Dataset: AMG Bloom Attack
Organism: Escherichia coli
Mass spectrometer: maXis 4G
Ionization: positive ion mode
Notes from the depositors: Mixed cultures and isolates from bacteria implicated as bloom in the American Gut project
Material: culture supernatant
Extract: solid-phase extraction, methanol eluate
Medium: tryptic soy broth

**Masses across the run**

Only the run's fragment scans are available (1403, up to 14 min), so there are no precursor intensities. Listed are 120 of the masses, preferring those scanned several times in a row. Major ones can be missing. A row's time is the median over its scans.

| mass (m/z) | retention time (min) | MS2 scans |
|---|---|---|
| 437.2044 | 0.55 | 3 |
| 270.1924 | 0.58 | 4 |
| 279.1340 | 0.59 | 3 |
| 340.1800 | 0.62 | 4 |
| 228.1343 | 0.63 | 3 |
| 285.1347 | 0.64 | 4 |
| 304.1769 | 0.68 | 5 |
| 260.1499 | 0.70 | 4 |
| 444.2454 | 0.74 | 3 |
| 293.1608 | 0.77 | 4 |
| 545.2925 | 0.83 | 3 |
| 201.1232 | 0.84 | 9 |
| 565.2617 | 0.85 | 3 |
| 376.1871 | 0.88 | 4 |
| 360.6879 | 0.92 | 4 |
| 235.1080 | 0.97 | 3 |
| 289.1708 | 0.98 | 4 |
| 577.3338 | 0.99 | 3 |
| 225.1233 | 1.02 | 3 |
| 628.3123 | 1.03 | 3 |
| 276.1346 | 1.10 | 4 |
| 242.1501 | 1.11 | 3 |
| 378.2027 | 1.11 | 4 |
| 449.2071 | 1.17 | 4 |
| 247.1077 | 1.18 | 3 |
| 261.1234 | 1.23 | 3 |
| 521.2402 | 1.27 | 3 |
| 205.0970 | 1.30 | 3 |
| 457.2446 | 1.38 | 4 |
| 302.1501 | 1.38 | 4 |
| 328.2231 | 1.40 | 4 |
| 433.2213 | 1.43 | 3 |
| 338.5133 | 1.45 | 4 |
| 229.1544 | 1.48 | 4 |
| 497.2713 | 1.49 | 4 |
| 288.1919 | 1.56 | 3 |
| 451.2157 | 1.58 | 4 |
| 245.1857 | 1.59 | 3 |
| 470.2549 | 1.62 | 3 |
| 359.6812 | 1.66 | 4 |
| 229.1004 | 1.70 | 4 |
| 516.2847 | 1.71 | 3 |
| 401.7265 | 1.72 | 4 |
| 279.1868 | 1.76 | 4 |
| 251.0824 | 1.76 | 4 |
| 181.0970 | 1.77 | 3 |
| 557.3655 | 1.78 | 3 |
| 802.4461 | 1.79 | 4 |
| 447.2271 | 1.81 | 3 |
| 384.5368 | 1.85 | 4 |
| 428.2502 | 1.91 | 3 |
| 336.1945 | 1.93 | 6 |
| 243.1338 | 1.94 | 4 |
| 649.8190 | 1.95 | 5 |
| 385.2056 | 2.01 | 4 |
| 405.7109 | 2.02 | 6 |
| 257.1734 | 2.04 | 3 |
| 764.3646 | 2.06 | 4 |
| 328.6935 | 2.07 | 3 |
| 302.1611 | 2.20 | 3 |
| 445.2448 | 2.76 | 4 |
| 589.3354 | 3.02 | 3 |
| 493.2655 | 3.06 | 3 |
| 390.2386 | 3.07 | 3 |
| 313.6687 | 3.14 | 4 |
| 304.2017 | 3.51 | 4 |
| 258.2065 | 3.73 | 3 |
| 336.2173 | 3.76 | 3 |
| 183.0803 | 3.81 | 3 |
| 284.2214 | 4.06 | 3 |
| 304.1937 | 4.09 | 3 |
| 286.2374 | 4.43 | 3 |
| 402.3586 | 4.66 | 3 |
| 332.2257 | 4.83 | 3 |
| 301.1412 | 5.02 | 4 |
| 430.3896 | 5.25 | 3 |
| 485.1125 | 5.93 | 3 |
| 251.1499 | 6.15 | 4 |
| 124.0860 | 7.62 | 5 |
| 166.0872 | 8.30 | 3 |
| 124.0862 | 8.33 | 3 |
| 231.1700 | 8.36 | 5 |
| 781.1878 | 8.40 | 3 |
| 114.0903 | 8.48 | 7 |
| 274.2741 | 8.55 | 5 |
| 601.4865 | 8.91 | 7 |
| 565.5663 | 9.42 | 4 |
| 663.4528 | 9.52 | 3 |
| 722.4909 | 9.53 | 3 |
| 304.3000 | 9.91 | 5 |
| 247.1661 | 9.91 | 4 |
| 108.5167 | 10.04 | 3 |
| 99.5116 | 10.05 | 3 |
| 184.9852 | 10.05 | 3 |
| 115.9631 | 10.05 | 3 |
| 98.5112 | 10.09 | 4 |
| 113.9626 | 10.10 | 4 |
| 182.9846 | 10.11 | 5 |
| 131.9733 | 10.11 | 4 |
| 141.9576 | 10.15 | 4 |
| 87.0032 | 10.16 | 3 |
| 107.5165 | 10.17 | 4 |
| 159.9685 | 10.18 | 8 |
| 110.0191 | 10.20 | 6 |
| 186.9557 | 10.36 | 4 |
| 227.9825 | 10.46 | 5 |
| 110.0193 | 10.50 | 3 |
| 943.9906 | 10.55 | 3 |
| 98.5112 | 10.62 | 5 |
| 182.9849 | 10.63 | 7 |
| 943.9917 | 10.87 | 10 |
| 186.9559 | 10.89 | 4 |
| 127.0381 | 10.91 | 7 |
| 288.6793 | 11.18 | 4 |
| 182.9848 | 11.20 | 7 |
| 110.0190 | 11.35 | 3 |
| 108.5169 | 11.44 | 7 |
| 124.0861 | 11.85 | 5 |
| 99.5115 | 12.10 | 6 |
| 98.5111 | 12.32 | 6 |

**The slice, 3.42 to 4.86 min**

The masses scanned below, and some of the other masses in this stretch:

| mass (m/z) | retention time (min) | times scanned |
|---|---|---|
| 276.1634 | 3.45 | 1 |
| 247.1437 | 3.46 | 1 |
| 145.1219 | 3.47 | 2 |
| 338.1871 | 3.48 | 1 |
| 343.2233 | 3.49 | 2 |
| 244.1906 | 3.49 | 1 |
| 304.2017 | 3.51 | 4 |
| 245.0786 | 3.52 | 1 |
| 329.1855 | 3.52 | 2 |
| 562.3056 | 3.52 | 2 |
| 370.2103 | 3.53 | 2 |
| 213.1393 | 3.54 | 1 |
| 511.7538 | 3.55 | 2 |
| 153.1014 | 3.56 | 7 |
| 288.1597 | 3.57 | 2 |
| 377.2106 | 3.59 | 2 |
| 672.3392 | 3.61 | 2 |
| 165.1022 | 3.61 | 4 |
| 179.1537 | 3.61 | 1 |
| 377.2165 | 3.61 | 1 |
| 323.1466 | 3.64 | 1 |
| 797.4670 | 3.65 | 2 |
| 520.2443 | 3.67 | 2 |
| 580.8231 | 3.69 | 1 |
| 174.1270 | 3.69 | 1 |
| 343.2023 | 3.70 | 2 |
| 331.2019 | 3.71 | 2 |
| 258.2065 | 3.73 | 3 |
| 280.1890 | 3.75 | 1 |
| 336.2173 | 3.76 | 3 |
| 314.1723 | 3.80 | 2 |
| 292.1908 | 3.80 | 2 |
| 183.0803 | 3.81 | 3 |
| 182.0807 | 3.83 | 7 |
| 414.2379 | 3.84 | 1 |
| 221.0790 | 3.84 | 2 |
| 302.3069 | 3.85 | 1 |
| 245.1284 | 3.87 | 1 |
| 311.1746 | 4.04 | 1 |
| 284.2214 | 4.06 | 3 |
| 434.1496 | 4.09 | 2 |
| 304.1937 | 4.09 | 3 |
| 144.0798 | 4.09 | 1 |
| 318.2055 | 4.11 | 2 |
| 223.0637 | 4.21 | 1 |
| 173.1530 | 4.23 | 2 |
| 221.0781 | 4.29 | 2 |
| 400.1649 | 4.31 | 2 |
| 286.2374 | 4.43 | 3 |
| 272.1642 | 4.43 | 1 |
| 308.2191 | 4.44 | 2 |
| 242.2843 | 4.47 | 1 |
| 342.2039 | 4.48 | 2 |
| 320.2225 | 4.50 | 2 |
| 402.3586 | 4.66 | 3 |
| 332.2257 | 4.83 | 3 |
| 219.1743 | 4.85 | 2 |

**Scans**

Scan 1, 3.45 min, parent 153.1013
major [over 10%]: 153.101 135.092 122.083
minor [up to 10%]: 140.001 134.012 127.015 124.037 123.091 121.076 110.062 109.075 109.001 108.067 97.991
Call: Likely formula C8H12N2O ([M+H]+, ion C8H13N2O+). Class: Diazines. This scan alone may not settle the call.
Candidates for C8H12N2O [M+H]+, with the chance of each: 2-(3,6-dimethylpyrazin-2-yl)ethanol, Cc1cnc(C)c(CCO)n1: 18%; Cc1cnc(CCO)c(C)n1 (in silico): 5%; 2-(5,6-dimethylpyrazin-2-yl)ethanol, Cc1ncc(CCO)nc1C: 3%; none of these: 74%
Peak formulas, by exact mass: 153.101: C8H13N2O+ (precursor); 135.092: C8H11N2+; 123.091: C7H11N2+; 122.083: C7H10N2+•; 121.076: C7H9N2+; 109.075: C6H9N2+; 108.067: C6H8N2+•

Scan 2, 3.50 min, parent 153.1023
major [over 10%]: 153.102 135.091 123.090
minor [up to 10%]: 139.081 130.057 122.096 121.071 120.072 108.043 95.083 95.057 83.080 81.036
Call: Likely formula C8H12N2O ([M+H]+, ion C8H13N2O+).

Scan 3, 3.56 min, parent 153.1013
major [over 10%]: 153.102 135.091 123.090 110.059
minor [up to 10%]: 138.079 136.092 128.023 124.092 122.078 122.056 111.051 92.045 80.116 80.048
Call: Likely formula C8H12N2O ([M+H]+, ion C8H13N2O+). This scan alone may not settle the call.
Peak formulas, by exact mass: 153.102: C8H13N2O+ (precursor); 135.091: C8H11N2+; 123.090: C7H11N2+; 110.059: C6H8NO+; 80.048: C5H6N+

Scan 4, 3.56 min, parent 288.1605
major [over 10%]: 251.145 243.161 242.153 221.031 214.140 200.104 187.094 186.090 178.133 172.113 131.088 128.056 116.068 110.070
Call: Tentative composition C17H22NO3+.

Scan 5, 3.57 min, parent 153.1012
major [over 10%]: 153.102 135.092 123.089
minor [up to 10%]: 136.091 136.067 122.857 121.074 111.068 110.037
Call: Tentative composition C8H13N2O+. This scan alone may not settle the call.

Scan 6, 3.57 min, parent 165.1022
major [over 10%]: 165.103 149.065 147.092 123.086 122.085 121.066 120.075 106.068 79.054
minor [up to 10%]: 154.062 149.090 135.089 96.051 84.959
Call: Neutral losses: H2O to 147.092. By mass alone: 79.054 C6H7+.

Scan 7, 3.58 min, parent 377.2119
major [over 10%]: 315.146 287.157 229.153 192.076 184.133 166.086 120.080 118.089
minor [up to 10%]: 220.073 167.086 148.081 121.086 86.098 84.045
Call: By mass alone: 166.086 C9H12NO2+, 120.080 C8H10N+, 84.045 C4H6NO+.

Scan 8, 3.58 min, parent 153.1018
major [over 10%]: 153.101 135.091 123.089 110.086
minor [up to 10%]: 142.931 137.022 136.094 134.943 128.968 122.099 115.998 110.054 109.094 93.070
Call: Likely formula C8H12N2O ([M+H]+, ion C8H13N2O+).

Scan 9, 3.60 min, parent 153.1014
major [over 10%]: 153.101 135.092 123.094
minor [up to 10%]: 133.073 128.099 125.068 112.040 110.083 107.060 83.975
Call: The ion is C8H13N2O+. This scan alone may not settle the call.
Candidates for C8H12N2O [M+H]+, with the chance of each: 2-(3,6-dimethylpyrazin-2-yl)ethanol, Cc1cnc(C)c(CCO)n1: 10%; Cc1cnc(CCO)c(C)n1 (in silico): 3%; none of these: 87%
Peak formulas, by exact mass: 153.101: C8H13N2O+ (precursor); 135.092: C8H11N2+; 107.060: C6H7N2+

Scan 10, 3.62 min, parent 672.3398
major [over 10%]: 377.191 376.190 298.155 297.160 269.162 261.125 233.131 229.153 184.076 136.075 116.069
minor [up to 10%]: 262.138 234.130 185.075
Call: By mass alone: 136.075 C8H10NO+, 116.069 C5H10NO2+.

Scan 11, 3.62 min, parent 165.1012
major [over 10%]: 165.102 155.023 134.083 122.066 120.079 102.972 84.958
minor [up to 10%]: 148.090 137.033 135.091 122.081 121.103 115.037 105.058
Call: Tentative composition C9H13N2O+. This scan alone may not settle the call.

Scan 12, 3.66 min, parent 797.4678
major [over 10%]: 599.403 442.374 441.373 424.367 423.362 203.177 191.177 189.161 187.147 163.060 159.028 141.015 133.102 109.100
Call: Tentative composition C42H69O14+. This scan alone may not settle the call.

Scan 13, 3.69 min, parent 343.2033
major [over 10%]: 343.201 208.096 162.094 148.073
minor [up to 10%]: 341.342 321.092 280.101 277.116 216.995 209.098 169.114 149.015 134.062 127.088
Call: Likely formula C20H26N2O3 ([M+H]+, ion C20H27N2O3+). This scan alone may not settle the call.
Peak formulas, by exact mass: 343.201: C20H27N2O3+ (precursor); 208.096: C11H14NO3+

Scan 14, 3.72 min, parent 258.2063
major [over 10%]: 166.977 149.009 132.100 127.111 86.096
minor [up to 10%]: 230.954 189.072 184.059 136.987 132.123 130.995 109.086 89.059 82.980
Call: The ion is C14H28NO3+. This scan alone may not settle the call. Much of the strong signal is not assigned to this ion.

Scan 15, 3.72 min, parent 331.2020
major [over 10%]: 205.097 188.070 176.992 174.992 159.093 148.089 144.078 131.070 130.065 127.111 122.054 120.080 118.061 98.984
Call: Tentative composition C19H27N2O3+.

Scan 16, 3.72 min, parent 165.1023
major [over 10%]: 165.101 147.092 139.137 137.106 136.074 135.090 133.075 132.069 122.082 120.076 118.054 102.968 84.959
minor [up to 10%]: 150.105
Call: Likely formula C9H12N2O ([M+H]+, ion C9H13N2O+).

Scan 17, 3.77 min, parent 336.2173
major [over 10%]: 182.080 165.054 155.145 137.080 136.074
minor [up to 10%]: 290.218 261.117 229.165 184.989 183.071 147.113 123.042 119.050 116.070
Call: Likely C10:0 N-Acyl Tyrosine, CCCCCCCCCC(=O)NC(Cc1ccc(O)cc1)C(=O)O (C19H29NO4, [M+H]+).
Candidates for C19H29NO4 [M+H]+, with the chance of each: C10:0 N-Acyl Tyrosine, CCCCCCCCCC(=O)NC(Cc1ccc(O)cc1)C(=O)O: 72%; none of these: 28%
Peak formulas, by exact mass: 182.080: C9H12NO3+ (*NC(Cc1ccc(O)cc1)C(=O)O); 165.054: C9H9O3+ (*C(Cc1ccc(O)cc1)C(=O)O); 136.074: C8H10NO+ tyrosine immonium; 119.050: C8H7O+; 116.070: C5H10NO2+

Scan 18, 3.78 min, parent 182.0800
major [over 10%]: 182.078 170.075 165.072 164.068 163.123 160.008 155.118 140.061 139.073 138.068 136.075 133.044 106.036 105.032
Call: Neutral losses: H2O to 164.068, HNCO to 139.073, CH2O2 to 136.075.

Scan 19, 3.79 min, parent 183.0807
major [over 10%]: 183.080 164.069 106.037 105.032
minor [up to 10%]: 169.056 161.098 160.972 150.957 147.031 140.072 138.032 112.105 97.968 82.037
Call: [M+H]+ of C13H10O; best candidate, uncertain: Benzophenone, O=C(c1ccccc1)c1ccccc1. Class: Benzene and substituted derivatives.
Candidates for C13H10O [M+H]+, with the chance of each: Benzophenone, O=C(c1ccccc1)c1ccccc1: 61%; none of these: 39%
Peak formulas, by exact mass: 183.080: C13H11O+ (precursor); 105.032: C7H5O+

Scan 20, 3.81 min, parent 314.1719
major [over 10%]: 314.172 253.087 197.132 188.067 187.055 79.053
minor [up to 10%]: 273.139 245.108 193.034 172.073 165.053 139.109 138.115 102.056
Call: The ion is C17H25NNaO3+. This ion alone may not settle the call.

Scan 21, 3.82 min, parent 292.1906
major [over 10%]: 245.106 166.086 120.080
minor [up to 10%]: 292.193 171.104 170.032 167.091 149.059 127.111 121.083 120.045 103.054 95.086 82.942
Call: Likely formula C17H25NO3 ([M+H]+, ion C17H26NO3+). This scan alone may not settle the call.
Candidates for C17H25NO3 [M+H]+, with the chance of each: Phe-C8:0, CCCCCCCC(=O)NC(Cc1ccccc1)C(=O)O: 19%; CC(C)CCCCC(=O)NC(Cc1ccccc1)C(=O)O (in silico): 3%; none of these: 78%
Peak formulas, by exact mass: 292.193: C17H26NO3+ (precursor); 149.059: C9H9O2+; 127.111: C8H15O+; 120.080: C8H10N+; 120.045: C7H6NO+; 103.054: C8H7+

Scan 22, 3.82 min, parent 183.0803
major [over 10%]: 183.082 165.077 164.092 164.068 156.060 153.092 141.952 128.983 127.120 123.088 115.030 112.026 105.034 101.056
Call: Neutral losses: C6H6 to 105.034.

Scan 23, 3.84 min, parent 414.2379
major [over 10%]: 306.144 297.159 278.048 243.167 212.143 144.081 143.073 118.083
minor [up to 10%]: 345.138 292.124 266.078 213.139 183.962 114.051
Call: Tentative composition C23H32N3O4+.
Peak formulas, by exact mass: 306.144: C15H20N3O4+; 297.159: C18H21N2O2+; 212.143: C15H18N+; 143.073: C10H9N+•

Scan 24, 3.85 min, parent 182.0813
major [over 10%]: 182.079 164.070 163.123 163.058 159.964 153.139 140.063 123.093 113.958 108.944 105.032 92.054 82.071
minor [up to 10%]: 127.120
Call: Likely formula C9H11NO3 ([M+H]+, ion C9H12NO3+).

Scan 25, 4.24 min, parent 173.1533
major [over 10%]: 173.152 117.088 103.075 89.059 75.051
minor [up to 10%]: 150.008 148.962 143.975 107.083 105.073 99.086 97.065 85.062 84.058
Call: Likely formula C10H20O2 ([M+H]+, ion C10H21O2+).
Candidates for C10H20O2 [M+H]+, with the chance of each: Methyl nonanoate, CCCCCCCCC(=O)OC: 24%; Octyl acetate, CCCCCCCCOC(C)=O: 20%; Capric acid, CCCCCCCCCC(=O)O: 17%; none of these: 39%
Peak formulas, by exact mass: 173.152: C10H21O2+ (precursor); 103.075: C5H11O2+

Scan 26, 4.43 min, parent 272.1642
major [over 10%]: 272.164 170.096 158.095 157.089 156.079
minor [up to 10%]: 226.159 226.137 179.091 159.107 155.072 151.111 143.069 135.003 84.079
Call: Likely formula C17H21NO2 ([M+H]+, ion C17H22NO2+).
Peak formulas, by exact mass: 272.164: C17H22NO2+ (precursor); 226.159: C16H20N+; 170.096: C12H12N+; 158.095: C11H12N+; 156.079: C11H10N+; 155.072: C11H9N+•; 151.111: C10H15O+

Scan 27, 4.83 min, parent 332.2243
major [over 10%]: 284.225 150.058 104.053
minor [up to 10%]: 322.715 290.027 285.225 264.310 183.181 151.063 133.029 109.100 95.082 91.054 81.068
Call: Likely formula C17H33NO3S ([M+H]+, ion C17H34NO3S+). Class: Carboxylic acids and derivatives.
Peak formulas, by exact mass: 150.058: C5H12NO2S+; 109.100: C8H13+; 104.053: C4H10NS+; 91.054: C7H7+

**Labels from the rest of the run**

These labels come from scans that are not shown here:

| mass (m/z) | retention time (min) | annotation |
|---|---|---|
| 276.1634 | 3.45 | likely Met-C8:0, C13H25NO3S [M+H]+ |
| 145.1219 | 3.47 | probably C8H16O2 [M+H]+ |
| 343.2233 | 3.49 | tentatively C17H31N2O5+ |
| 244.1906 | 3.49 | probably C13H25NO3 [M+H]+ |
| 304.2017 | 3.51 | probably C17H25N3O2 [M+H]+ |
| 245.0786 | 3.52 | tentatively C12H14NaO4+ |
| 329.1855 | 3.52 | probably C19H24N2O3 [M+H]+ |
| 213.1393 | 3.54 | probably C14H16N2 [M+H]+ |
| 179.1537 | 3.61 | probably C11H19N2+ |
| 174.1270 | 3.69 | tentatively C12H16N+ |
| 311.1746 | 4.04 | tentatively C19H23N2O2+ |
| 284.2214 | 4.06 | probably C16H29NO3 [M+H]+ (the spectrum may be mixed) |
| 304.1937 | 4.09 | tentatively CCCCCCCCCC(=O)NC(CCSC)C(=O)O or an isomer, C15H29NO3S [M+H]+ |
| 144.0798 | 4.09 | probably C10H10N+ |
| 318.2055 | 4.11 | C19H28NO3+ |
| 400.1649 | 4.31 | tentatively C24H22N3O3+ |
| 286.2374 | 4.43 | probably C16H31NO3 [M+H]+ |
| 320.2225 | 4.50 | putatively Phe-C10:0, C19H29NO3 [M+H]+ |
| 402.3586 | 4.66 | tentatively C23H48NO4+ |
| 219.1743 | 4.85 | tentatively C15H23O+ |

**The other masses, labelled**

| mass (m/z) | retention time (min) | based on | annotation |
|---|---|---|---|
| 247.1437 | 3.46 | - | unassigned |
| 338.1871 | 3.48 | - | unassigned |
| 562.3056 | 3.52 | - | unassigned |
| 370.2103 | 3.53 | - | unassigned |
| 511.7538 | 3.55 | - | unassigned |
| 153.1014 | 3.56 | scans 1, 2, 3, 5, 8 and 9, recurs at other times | probably C8H12N2O [M+H]+ (perhaps background, or a peak's tail) |
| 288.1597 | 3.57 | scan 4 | tentatively C17H22NO3+ |
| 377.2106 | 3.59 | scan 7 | unassigned |
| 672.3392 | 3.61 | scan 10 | unassigned |
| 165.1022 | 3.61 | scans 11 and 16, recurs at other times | probably C9H12N2O [M+H]+ (perhaps background, or a peak's tail) |
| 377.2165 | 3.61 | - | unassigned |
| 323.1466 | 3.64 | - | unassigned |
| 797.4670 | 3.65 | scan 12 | tentatively C42H69O14+ |
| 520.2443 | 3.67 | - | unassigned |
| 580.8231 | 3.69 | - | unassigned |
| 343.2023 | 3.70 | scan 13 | probably C20H26N2O3 [M+H]+ |
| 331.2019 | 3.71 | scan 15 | tentatively C19H27N2O3+ |
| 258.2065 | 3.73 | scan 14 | probably C14H28NO3+ (the spectrum may be mixed) |
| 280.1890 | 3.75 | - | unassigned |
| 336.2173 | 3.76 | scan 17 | likely C10:0 N-Acyl Tyrosine, C19H29NO4 [M+H]+ |
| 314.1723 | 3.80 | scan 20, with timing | probably [M+Na]+ of the molecule that gives 292.1908 (C17H25NO3) |
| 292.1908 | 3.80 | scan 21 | probably C17H25NO3 [M+H]+ |
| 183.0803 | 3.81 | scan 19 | tentatively Benzophenone, C13H10O [M+H]+, usually a lab contaminant |
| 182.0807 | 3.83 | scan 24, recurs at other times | probably C9H11NO3 [M+H]+ (perhaps background, or a peak's tail) |
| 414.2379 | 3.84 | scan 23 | tentatively C23H32N3O4+ |
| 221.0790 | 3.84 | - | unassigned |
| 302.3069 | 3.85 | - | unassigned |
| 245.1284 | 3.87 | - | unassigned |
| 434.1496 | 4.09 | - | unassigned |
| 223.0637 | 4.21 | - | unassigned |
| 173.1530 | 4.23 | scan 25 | probably C10H20O2 [M+H]+ |
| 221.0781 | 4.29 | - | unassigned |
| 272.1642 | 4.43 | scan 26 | probably C17H21NO2 [M+H]+ |
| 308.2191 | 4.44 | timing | probably [M+Na]+ of the molecule that gives 286.2374 (C16H31NO3) |
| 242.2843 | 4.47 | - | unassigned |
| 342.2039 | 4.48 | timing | probably [M+Na]+ of the molecule that gives 320.2225 (putatively Phe-C10:0) |
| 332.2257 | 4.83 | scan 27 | probably C17H33NO3S [M+H]+ |

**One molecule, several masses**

- At 3.80 min, 2 masses probably come from one molecule, C17H25NO3: 292.1908 [M+H]+ and 314.1723 [M+Na]+.
- At 4.43 min, 2 masses probably come from one molecule, C16H31NO3: 286.2374 [M+H]+ and 308.2191 [M+Na]+.
- At 4.50 min, 2 masses probably come from one molecule, putatively Phe-C10:0 (C19H29NO3): 320.2225 [M+H]+ and 342.2039 [M+Na]+.